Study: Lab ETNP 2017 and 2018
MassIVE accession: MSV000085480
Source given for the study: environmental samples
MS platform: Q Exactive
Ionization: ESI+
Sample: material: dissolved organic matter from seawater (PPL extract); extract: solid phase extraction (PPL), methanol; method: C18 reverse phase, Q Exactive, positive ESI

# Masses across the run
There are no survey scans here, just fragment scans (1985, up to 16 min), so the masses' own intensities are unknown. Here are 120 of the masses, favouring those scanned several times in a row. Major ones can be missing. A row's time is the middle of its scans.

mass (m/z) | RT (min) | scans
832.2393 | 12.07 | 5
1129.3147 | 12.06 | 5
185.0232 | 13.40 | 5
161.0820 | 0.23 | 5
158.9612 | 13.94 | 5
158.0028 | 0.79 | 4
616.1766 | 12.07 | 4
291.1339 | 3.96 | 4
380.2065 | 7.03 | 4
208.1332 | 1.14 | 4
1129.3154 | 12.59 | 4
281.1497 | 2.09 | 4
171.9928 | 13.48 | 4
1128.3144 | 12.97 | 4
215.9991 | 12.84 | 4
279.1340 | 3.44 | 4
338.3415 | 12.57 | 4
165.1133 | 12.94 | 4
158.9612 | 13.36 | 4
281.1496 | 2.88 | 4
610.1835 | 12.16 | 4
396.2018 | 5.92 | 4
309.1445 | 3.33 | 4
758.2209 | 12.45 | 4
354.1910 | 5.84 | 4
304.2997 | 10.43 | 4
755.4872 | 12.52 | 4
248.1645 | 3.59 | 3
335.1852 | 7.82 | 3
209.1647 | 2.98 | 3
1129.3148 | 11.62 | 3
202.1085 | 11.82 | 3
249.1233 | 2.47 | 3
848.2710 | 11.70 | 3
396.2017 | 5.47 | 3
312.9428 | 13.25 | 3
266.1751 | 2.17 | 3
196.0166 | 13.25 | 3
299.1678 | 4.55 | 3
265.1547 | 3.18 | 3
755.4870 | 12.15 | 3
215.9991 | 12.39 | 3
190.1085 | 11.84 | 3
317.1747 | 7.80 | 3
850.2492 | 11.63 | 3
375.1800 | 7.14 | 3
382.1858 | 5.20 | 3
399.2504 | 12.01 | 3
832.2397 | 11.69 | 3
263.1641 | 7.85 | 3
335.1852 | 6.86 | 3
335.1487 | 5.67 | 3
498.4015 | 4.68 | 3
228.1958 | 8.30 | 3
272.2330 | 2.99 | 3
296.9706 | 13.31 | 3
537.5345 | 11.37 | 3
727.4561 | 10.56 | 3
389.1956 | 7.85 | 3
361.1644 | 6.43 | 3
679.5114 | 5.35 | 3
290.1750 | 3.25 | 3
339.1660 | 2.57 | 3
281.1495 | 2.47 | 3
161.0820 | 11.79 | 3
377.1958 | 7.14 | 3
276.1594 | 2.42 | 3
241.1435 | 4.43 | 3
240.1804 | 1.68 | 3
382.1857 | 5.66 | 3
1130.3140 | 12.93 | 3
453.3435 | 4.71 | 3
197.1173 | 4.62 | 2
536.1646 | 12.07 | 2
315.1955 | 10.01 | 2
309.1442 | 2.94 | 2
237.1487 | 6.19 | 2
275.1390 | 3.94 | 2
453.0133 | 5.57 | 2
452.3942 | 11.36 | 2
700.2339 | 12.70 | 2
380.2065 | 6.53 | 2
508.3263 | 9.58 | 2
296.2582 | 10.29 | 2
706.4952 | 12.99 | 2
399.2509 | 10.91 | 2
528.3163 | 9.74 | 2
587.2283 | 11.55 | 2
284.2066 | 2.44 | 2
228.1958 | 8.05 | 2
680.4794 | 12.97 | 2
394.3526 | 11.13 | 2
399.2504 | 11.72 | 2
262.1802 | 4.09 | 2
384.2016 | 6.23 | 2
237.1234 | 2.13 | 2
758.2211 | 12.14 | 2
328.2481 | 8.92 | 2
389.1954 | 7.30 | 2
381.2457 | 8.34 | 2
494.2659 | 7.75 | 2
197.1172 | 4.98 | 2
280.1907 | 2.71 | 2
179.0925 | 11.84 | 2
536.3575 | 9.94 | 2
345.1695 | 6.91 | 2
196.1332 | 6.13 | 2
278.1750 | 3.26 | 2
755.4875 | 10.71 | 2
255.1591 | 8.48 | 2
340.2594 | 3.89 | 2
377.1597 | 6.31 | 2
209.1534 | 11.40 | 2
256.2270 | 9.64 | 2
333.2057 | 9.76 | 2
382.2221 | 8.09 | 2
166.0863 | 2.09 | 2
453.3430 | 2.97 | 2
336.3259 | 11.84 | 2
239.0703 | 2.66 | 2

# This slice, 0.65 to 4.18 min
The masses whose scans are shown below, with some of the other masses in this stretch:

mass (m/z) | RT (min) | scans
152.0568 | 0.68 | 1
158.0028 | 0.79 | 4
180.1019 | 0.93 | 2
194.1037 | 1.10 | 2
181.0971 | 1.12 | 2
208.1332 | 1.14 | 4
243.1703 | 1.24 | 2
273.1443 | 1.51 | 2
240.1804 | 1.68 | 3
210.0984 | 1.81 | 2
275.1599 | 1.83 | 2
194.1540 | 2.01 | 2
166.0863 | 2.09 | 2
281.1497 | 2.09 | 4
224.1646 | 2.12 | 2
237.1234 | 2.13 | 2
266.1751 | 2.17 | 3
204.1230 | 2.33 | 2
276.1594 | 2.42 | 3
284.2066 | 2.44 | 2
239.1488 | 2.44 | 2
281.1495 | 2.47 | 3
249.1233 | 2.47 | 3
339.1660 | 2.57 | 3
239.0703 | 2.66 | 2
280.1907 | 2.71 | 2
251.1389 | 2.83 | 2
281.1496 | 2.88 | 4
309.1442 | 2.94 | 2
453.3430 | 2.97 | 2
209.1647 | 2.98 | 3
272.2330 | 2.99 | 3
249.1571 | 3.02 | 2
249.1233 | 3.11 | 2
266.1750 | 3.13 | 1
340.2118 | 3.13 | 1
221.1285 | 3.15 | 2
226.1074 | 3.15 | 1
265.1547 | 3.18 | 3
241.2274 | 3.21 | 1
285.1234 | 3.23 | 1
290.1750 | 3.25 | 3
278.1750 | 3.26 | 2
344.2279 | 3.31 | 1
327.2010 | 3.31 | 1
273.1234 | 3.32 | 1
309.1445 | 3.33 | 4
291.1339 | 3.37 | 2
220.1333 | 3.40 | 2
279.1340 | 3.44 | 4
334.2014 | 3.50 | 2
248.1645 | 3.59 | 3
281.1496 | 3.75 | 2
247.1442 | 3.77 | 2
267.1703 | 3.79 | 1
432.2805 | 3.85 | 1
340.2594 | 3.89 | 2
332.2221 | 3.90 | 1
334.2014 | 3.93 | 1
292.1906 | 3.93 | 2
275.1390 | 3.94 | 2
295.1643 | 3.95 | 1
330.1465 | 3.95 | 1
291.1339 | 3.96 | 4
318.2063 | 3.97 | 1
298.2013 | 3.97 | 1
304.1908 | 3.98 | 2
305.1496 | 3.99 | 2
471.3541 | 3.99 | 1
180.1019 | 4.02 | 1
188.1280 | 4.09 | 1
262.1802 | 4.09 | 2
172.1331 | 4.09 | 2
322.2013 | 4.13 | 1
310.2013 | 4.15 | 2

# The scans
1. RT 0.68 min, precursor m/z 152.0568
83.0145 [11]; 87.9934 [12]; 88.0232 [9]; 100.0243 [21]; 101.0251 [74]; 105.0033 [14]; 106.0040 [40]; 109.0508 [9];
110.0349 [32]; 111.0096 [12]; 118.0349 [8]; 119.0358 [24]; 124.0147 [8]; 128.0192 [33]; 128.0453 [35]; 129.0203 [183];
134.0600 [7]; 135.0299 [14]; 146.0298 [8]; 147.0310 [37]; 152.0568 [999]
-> The ion is C5H6N5O+.

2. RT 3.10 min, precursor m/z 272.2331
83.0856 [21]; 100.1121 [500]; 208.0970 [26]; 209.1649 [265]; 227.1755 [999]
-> Losses from the precursor: C2H7N to 227.1755. Ranked ion formulas (unconfirmed): C14H30N3O2+ 0.83. If right, neutral C14H29N3O2, [M+H]+. Under C14H30N3O2+: fragments: 227.1755 C12H23N2O2+, 209.1649 C12H21N2O+, 100.1121 C6H14N+. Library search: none.

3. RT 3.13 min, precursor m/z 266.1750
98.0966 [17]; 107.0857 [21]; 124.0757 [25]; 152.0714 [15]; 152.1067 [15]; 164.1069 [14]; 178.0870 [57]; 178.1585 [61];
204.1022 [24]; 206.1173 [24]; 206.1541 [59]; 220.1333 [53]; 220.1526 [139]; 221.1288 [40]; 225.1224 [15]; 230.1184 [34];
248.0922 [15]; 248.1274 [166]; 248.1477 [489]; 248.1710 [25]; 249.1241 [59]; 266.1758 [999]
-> Ion formula probably C15H24NO3+.

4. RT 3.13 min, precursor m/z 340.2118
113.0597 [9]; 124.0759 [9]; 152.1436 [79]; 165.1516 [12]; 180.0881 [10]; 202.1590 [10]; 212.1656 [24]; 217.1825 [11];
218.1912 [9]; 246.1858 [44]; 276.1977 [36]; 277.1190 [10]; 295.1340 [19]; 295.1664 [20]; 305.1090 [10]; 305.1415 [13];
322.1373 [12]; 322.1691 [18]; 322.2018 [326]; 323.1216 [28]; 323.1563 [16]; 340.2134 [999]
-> C18H30NO5+; most likely C18H29NO5 as [M+H]+. No structure assigned.
Fragment ions: 152.1436 C10H18N+ | 246.1858 C16H24NO+ loss of C2H6O4 | 322.2018 C18H28NO4+ loss of H2O | 340.2134 C18H30NO5+ (precursor)

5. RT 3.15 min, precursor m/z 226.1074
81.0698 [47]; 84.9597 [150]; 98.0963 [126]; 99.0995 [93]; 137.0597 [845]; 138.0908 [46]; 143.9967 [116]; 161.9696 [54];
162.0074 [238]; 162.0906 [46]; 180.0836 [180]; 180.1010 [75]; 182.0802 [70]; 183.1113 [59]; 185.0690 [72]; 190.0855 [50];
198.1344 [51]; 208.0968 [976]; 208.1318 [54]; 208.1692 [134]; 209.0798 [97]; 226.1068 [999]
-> The ion is C11H16NO4+. This scan alone may not settle the call.
Fragment ions: 81.0698 C6H9+ | 98.0963 C6H12N+ | 137.0597 C8H9O2+ loss of C3H7NO2 | 138.0908 C8H12NO+ loss of C3H4O3 | 162.0906 C10H12NO+ loss of CH2O2 + H2O | 180.1010 C10H14NO2+ loss of CH2O2 | 190.0855 C11H12NO2+ loss of 2 H2O | 208.0968 C11H14NO3+ loss of H2O | 226.1068 C11H16NO4+ (precursor)

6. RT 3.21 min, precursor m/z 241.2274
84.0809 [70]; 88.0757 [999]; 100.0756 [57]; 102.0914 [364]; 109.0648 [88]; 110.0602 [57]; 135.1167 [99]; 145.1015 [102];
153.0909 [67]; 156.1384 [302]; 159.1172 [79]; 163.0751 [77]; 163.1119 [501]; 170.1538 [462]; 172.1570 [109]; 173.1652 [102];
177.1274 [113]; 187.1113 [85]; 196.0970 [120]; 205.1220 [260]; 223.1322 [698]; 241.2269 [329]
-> Losses from the precursor: C5H8 to 173.1652. Fragments with one fitting formula: 173.1652 C9H21N2O+, 170.1538 C10H20NO+, 156.1384 C9H18NO+, 102.0914 C5H12NO+, 100.0756 C5H10NO+, 88.0757 C4H10NO+, 84.0809 C5H10N+. No confident formula. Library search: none.

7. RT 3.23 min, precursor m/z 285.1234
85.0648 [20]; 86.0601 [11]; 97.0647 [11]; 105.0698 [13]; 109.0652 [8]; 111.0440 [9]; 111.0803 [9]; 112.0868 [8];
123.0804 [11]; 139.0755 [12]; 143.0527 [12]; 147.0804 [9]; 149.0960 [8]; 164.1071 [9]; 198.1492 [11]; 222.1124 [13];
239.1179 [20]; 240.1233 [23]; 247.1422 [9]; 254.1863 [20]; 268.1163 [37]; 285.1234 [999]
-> Ion formula probably C16H17N2O3+. This ion alone may not settle the call.
Fragment ions: 85.0648 C5H9O+ | 86.0601 C4H8NO+ | 97.0647 C6H9O+ | 105.0698 C8H9+ | 109.0652 C7H9O+ | 111.0440 C6H7O2+ | 111.0803 C7H11O+ | 123.0804 C8H11O+ | 139.0755 C8H11O2+ | 147.0804 C10H11O+ | 149.0960 C10H13O+ | 164.1071 C10H14NO+ | 239.1179 C15H15N2O+ loss of CH2O2 | 285.1234 C16H17N2O3+ (precursor)

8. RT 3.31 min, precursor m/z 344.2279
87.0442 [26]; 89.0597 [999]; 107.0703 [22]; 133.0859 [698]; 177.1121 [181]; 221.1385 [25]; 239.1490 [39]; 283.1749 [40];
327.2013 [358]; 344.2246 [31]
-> C14H30O8, seen as [M+NH4]+; assigned to heptaethylene glycol, OCCOCCOCCOCCOCCOCCOCCO. Class: Organooxygen compounds.
Fragment ions: 89.0597 C4H9O2+ | 133.0859 C6H13O3+ | 177.1121 C8H17O4+ | 327.2013 C14H31O8+ loss of NH3 | 344.2246 C14H34NO8+ (precursor)
Possible structures for C14H30O8 [M+NH4]+ (probability): heptaethylene glycol, OCCOCCOCCOCCOCCOCCOCCO (0.96) | other (0.04)

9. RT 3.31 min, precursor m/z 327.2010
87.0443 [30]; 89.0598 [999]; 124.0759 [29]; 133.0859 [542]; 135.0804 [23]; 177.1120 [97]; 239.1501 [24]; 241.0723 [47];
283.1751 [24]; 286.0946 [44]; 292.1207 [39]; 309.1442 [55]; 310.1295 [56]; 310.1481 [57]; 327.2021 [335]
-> Elutes with scan 8, and the two masses fit one molecule, C14H30O8, as [M+NH4]+ there and [M+H]+ here. [M+H]+ of C14H30O8; a weak lead is heptaethylene glycol, OCCOCCOCCOCCOCCOCCOCCO or something close to it.
Fragment ions: 89.0598 C4H9O2+ | 133.0859 C6H13O3+ | 177.1120 C8H17O4+ | 327.2021 C14H31O8+ (precursor)
Possible structures for C14H30O8 [M+H]+ (probability): heptaethylene glycol, OCCOCCOCCOCCOCCOCCOCCO (0.13) | other (0.87)

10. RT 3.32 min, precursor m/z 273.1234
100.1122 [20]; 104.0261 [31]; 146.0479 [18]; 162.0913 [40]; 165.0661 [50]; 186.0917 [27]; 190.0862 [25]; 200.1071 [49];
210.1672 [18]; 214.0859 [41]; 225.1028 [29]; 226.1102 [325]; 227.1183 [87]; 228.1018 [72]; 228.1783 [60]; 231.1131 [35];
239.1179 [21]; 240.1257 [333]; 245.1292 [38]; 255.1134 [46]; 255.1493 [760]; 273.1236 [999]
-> The ion is C15H17N2O3+.

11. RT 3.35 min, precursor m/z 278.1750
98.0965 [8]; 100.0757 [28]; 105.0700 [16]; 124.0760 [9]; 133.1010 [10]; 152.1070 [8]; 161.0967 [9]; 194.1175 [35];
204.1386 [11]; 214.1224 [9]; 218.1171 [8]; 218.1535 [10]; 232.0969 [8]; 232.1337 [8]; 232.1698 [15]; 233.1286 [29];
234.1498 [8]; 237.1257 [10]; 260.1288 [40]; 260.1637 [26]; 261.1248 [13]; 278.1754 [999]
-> The ion is C16H24NO3+.
Fragment ions: 98.0965 C6H12N+ | 100.0757 C5H10NO+ | 105.0700 C8H9+ | 124.0760 C7H10NO+ | 133.1010 C10H13+ | 152.1070 C9H14NO+ | 161.0967 C11H13O+ | 194.1175 C11H16NO2+ loss of C5H8O | 204.1386 C13H18NO+ loss of C3H6O2 | 214.1224 C14H16NO+ | 218.1171 C13H16NO2+ loss of C3H8O | 218.1535 C14H20NO+ loss of C2H4O2 | 232.1337 C14H18NO2+ loss of C2H6O | 232.1698 C15H22NO+ loss of CH2O2 | 234.1498 C14H20NO2+ loss of C2H4O | 260.1637 C16H22NO2+ loss of H2O | 278.1754 C16H24NO3+ (precursor)

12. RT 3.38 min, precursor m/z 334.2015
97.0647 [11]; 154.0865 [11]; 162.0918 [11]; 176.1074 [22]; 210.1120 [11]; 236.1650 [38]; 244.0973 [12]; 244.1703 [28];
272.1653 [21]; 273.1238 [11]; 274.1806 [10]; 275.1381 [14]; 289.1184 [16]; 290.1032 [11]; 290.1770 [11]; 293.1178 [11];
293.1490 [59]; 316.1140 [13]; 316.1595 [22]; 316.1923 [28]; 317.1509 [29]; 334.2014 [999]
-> Ion formula probably C19H28NO4+.

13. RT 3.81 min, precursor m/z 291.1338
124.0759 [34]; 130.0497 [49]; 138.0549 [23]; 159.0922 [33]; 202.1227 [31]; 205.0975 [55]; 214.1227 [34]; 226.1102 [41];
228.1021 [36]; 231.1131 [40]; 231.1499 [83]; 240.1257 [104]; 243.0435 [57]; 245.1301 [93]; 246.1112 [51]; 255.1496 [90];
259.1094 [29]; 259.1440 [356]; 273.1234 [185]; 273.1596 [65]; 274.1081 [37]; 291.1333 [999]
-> The ion is C15H19N2O4+.

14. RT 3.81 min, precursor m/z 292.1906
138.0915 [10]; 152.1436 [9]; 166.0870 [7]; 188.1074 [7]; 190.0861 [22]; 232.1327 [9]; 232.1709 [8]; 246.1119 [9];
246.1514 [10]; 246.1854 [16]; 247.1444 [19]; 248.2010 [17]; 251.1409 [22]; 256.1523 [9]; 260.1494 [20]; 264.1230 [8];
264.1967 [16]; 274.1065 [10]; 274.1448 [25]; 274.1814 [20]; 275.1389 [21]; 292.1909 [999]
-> C17H26NO3+; most likely C17H25NO3 as [M+H]+. No structure assigned.

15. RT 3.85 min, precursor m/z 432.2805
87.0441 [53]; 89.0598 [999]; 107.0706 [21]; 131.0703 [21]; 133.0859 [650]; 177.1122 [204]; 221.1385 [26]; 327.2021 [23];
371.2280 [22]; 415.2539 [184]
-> [M+NH4]+ of C18H38O10, probably Nonaethylene glycol, OCCOCCOCCOCCOCCOCCOCCOCCOCCO. Class: Organooxygen compounds.
Fragment ions: 87.0441 C4H7O2+ | 89.0598 C4H9O2+ | 133.0859 C6H13O3+ | 177.1122 C8H17O4+ | 415.2539 C18H39O10+ loss of NH3
Possible structures for C18H38O10 [M+NH4]+ (probability): Nonaethylene glycol, OCCOCCOCCOCCOCCOCCOCCOCCOCCO (0.88) | other (0.12)

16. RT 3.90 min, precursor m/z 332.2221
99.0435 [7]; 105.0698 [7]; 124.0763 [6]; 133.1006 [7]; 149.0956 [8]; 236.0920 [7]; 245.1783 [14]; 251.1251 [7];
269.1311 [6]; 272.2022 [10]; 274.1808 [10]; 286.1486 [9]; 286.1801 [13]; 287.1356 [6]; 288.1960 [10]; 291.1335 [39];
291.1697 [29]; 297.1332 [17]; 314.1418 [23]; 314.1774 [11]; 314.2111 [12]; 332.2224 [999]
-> Ion formula probably C20H30NO3+.

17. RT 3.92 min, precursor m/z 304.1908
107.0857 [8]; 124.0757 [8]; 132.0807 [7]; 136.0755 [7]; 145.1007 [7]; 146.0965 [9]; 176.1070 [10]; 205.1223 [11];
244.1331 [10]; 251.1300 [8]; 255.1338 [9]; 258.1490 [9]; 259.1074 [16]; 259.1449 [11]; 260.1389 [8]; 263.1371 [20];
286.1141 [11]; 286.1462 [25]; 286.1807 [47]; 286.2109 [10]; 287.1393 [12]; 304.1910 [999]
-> Ion formula probably C18H26NO3+.
Fragment ions: 107.0857 C8H11+ | 124.0757 C7H10NO+ | 132.0807 C9H10N+ | 136.0755 C8H10NO+ | 145.1007 C11H13+ | 146.0965 C10H12N+ | 176.1070 C11H14NO+ | 205.1223 C13H17O2+ loss of C5H9NO | 244.1331 C15H18NO2+ loss of C3H8O | 258.1490 C16H20NO2+ loss of C2H6O | 286.1807 C18H24NO2+ loss of H2O | 304.1910 C18H26NO3+ (precursor)

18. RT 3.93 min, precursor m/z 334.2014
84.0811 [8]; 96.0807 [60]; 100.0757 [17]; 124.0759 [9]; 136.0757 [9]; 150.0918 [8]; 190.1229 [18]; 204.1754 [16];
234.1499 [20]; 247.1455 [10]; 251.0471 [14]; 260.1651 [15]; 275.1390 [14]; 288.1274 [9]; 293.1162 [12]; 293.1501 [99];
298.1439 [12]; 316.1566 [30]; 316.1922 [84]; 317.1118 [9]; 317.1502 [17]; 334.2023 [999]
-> Ion formula probably C19H28NO4+.

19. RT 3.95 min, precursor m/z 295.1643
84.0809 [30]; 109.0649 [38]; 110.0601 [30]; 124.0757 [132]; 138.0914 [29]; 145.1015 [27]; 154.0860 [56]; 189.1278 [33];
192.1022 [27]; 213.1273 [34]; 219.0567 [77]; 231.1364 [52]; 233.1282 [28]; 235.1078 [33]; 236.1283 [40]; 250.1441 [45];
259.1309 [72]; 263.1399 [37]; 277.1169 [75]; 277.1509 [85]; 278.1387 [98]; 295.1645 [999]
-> C15H23N2O4+; most likely C15H22N2O4 as [M+H]+. No structure assigned. This scan alone may not settle the call.
Fragment ions: 84.0809 C5H10N+ | 109.0649 C7H9O+ | 110.0601 C6H8NO+ | 124.0757 C7H10NO+ | 138.0914 C8H12NO+ | 145.1015 C11H13+ | 154.0860 C8H12NO2+ | 189.1278 C13H17O+ | 192.1022 C11H14NO2+ | 233.1282 C13H17N2O2+ loss of C2H6O2 | 235.1078 C12H15N2O3+ loss of C3H8O | 236.1283 C13H18NO3+ loss of C2H5NO | 250.1441 C14H20NO3+ loss of CH3NO | 263.1399 C14H19N2O3+ loss of CH4O | 278.1387 C15H20NO4+ loss of NH3 | 295.1645 C15H23N2O4+ (precursor)

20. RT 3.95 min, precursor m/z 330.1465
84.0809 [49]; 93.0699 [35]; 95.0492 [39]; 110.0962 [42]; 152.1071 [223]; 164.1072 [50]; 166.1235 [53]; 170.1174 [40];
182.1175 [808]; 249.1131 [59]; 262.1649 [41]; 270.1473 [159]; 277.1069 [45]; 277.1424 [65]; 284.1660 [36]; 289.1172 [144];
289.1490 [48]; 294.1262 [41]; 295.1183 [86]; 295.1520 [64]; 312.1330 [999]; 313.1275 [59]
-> Appears at about the same time as scan 14, and together they fit one molecule, C17H25NO3, as [M+H]+ there and [M+K]+ here. Without that clue: Fragments with one fitting formula: 164.1072 C10H14NO+, 152.1071 C9H14NO+. No confident formula. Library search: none.

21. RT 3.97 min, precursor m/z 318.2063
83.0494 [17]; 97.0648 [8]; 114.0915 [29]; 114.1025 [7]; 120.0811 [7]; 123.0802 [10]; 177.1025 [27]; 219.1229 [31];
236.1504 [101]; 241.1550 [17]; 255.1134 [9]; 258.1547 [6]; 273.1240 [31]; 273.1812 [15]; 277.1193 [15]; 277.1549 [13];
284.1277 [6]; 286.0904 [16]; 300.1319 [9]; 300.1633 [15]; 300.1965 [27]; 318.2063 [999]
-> Ion formula probably C19H28NO3+.

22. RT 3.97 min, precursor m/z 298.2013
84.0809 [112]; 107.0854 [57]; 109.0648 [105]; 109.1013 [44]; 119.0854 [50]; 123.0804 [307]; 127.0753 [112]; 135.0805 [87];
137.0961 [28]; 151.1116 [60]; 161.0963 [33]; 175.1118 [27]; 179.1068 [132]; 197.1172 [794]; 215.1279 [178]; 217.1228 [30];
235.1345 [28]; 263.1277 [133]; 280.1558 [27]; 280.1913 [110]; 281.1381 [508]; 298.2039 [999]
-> Losses from the precursor: H2O to 280.1913. Fragments with one fitting formula: 151.1116 C10H15O+, 135.0805 C9H11O+, 127.0753 C7H11O2+, 123.0804 C8H11O+, 119.0854 C9H11+, 109.1013 C8H13+, 109.0648 C7H9O+, 107.0854 C8H11+, 84.0809 C5H10N+. No confident formula. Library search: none.

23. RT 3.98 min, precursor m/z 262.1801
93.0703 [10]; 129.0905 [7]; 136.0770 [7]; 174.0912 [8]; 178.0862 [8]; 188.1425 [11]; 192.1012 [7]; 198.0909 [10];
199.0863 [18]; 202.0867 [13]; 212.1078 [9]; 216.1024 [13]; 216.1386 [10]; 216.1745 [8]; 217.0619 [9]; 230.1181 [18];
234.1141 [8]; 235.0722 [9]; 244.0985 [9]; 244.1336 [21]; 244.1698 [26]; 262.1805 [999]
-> The ion is C16H24NO2+.

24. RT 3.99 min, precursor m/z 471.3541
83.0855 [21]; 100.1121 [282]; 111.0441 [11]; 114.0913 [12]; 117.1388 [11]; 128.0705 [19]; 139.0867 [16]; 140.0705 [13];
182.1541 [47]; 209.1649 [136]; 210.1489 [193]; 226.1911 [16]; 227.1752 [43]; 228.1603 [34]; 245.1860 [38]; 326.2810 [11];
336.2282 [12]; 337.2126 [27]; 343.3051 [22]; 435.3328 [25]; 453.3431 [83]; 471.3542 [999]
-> [M+H]+ of C24H46N4O5; a weak lead is NCCCCCCNC(=O)CCCCC(=O)NCCCCCCNC(=O)CCCCC(=O)O or something close to it.
Fragment ions: 83.0855 C6H11+ | 100.1121 C6H14N+ | 114.0913 C6H12NO+ | 128.0705 C6H10NO2+ | 139.0867 C7H11N2O+ | 140.0705 C7H10NO2+ | 182.1541 C11H20NO+ | 209.1649 C12H21N2O+ | 210.1489 C12H20NO2+ | 226.1911 C12H24N3O+ | 227.1752 C12H23N2O2+ | 228.1603 C12H22NO3+ | 245.1860 C12H25N2O3+ | 435.3328 C24H43N4O3+ loss of 2 H2O | 453.3431 C24H45N4O4+ loss of H2O | 471.3542 C24H47N4O5+ (precursor)
Possible structures for C24H46N4O5 [M+H]+ (probability): NCCCCCCNC(=O)CCCCC(=O)NCCCCCCNC(=O)CCCCC(=O)O (0.40) | other (0.60)

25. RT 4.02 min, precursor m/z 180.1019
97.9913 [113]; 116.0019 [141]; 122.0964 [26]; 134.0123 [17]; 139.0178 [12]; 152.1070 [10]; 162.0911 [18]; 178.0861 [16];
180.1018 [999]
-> Ion formula probably C10H14NO2+.

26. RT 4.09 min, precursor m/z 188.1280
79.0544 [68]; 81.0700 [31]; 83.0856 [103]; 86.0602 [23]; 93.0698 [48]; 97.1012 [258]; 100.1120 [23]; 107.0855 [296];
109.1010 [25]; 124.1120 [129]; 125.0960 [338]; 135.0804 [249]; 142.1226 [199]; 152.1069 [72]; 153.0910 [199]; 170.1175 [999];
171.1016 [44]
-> Tentatively 9-amino-9-oxononanoic acid, NC(=O)CCCCCCCC(=O)O (C9H17NO3, [M+H]+). Class: Fatty Acyls.
Fragment ions: 79.0544 C6H7+ | 83.0856 C6H11+ | 93.0698 C7H9+ | 97.1012 C7H13+ loss of C2H5NO3 | 107.0855 C8H11+ | 124.1120 C8H14N+ loss of CH2O2 + H2O | 125.0960 C8H13O+ loss of CH5NO2 | 135.0804 C9H11O+ loss of 2 H2O + NH3 | 142.1226 C8H16NO+ loss of CH2O2 | 152.1069 C9H14NO+ loss of 2 H2O | 153.0910 C9H13O2+ loss of H2O + NH3 | 170.1175 C9H16NO2+ loss of H2O | 171.1016 C9H15O3+ loss of NH3
Possible structures for C9H17NO3 [M+H]+ (probability): 9-amino-9-oxononanoic acid, NC(=O)CCCCCCCC(=O)O (0.53) | 8-amino-7-oxononanoic acid, CC(N)C(=O)CCCCCC(=O)O (0.07) | 8-amino-2-methyl-8-oxooctanoic acid, CC(CCCCCC(N)=O)C(=O)O (0.05) | other (0.35)

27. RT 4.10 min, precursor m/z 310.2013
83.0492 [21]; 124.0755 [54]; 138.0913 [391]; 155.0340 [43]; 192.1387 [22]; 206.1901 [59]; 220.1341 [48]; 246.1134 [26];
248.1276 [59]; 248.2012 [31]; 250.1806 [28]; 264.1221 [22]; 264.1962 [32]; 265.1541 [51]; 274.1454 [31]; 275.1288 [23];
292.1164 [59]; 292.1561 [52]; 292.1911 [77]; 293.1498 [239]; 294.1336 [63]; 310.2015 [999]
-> Ion formula probably C17H28NO4+.
Fragment ions: 83.0492 C5H7O+ | 124.0755 C7H10NO+ | 138.0913 C8H12NO+ | 155.0340 C7H7O4+ | 192.1387 C12H18NO+ | 206.1901 C14H24N+ | 220.1341 C13H18NO2+ loss of C4H10O2 | 248.1276 C14H18NO3+ | 248.2012 C16H26NO+ loss of CH2O3 | 250.1806 C15H24NO2+ loss of C2H4O2 | 264.1962 C16H26NO2+ loss of CH2O2 | 292.1911 C17H26NO3+ loss of H2O | 310.2015 C17H28NO4+ (precursor)

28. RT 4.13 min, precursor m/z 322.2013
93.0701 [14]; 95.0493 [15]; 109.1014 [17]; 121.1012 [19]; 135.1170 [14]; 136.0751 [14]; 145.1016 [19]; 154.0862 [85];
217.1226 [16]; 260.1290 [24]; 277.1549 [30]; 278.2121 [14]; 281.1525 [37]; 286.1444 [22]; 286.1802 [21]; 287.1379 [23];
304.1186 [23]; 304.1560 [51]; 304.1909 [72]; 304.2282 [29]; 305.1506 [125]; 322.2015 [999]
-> The ion is C18H28NO4+.
Fragment ions: 93.0701 C7H9+ | 95.0493 C6H7O+ | 109.1014 C8H13+ | 121.1012 C9H13+ | 135.1170 C10H15+ | 136.0751 C8H10NO+ | 145.1016 C11H13+ | 154.0862 C8H12NO2+ | 217.1226 C14H17O2+ | 260.1290 C15H18NO3+ | 278.2121 C17H28NO2+ loss of CO2 | 286.1802 C18H24NO2+ loss of 2 H2O | 304.1909 C18H26NO3+ loss of H2O | 322.2015 C18H28NO4+ (precursor)
Possible structures for C18H27NO4 [M+H]+ (probability): CC12CCC3C(CCC(=O)C3(C)CCC(=O)O)C1CCC(=O)N2 (0.29) | O=C(O)CCCC1CCC(N2C(=O)C3CCCCC3C2=O)CC1 (0.08) | C=CCN1C(=O)C(C)C2CCC(C)C3CCC4(C)OOC32C1O4 (0.03) | other (0.60)

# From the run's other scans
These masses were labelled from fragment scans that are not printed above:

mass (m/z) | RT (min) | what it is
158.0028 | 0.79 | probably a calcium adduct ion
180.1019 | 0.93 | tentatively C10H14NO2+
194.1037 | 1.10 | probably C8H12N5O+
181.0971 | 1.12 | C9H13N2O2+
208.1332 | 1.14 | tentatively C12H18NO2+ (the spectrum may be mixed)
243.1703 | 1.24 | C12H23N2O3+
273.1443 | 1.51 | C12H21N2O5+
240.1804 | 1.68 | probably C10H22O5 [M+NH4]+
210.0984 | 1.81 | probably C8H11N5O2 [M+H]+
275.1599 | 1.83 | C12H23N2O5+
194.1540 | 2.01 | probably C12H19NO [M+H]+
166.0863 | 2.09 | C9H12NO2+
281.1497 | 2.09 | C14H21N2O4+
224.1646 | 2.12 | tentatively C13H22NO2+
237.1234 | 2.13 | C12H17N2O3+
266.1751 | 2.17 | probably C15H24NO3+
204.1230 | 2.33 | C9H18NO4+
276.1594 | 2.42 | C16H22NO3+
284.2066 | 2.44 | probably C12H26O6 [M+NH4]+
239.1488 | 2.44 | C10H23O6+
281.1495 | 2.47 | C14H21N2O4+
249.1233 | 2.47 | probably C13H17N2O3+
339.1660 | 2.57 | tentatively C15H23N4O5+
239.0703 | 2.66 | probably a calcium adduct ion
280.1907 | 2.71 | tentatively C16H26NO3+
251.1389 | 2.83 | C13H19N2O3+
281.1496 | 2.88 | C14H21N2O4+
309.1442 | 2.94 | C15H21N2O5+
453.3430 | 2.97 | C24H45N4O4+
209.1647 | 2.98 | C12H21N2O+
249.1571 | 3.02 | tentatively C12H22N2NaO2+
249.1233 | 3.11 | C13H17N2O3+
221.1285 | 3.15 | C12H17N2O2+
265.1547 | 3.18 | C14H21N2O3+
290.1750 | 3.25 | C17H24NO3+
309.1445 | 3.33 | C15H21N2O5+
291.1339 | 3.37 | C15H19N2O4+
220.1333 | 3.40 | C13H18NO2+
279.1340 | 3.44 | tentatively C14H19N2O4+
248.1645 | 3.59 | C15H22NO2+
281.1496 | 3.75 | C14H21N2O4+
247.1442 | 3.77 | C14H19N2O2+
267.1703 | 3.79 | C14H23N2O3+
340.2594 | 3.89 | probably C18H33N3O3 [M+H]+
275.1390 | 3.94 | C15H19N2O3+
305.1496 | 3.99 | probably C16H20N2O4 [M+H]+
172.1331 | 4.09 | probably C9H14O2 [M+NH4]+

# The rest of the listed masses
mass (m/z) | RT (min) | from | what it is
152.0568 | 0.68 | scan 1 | probably C5H6N5O+
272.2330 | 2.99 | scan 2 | no label
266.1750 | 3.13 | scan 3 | tentatively C15H24NO3+
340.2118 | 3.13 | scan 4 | probably C18H29NO5 [M+H]+
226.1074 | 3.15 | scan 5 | probably C11H16NO4+
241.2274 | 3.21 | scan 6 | no label
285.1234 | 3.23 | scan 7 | tentatively C16H17N2O3+
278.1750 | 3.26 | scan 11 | C16H24NO3+
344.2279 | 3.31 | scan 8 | heptaethylene glycol, C14H30O8 [M+NH4]+, usually a lab contaminant
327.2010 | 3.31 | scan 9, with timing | probably [M+H]+ of the molecule that gives 344.2279 (heptaethylene glycol), usually a lab contaminant
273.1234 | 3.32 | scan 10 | probably C15H17N2O3+
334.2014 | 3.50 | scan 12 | tentatively C19H28NO4+
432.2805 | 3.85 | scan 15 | likely Nonaethylene glycol, C18H38O10 [M+NH4]+, usually a lab contaminant
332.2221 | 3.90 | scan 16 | tentatively C20H30NO3+
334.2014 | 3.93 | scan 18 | tentatively C19H28NO4+
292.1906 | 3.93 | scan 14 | probably C17H25NO3 [M+H]+
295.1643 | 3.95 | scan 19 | probably C15H22N2O4 [M+H]+
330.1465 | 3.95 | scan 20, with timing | probably [M+K]+ of the molecule that gives 292.1906 (C17H25NO3)
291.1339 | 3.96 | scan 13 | probably C15H19N2O4+
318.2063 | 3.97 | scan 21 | tentatively C19H28NO3+
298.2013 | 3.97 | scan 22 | no label
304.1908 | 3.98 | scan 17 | tentatively C18H26NO3+
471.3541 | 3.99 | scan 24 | tentatively NCCCCCCNC(=O)CCCCC(=O)NCCCCCCNC(=O)CCCCC(=O)O or an isomer, C24H46N4O5 [M+H]+, usually a lab contaminant
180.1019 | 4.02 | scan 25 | tentatively C10H14NO2+
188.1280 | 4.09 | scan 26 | tentatively 9-amino-9-oxononanoic acid, C9H17NO3 [M+H]+
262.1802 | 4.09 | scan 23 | probably C16H24NO2+
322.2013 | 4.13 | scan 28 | C18H28NO4+
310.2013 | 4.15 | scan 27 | tentatively C17H28NO4+

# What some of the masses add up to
- At 3.31 min, 2 masses probably come from one molecule, heptaethylene glycol (C14H30O8), usually a lab contaminant: 344.2279 [M+NH4]+ and 327.2010 [M+H]+.
- At 3.93 min, 2 masses probably come from one molecule, C17H25NO3: 292.1906 [M+H]+ and 330.1465 [M+K]+.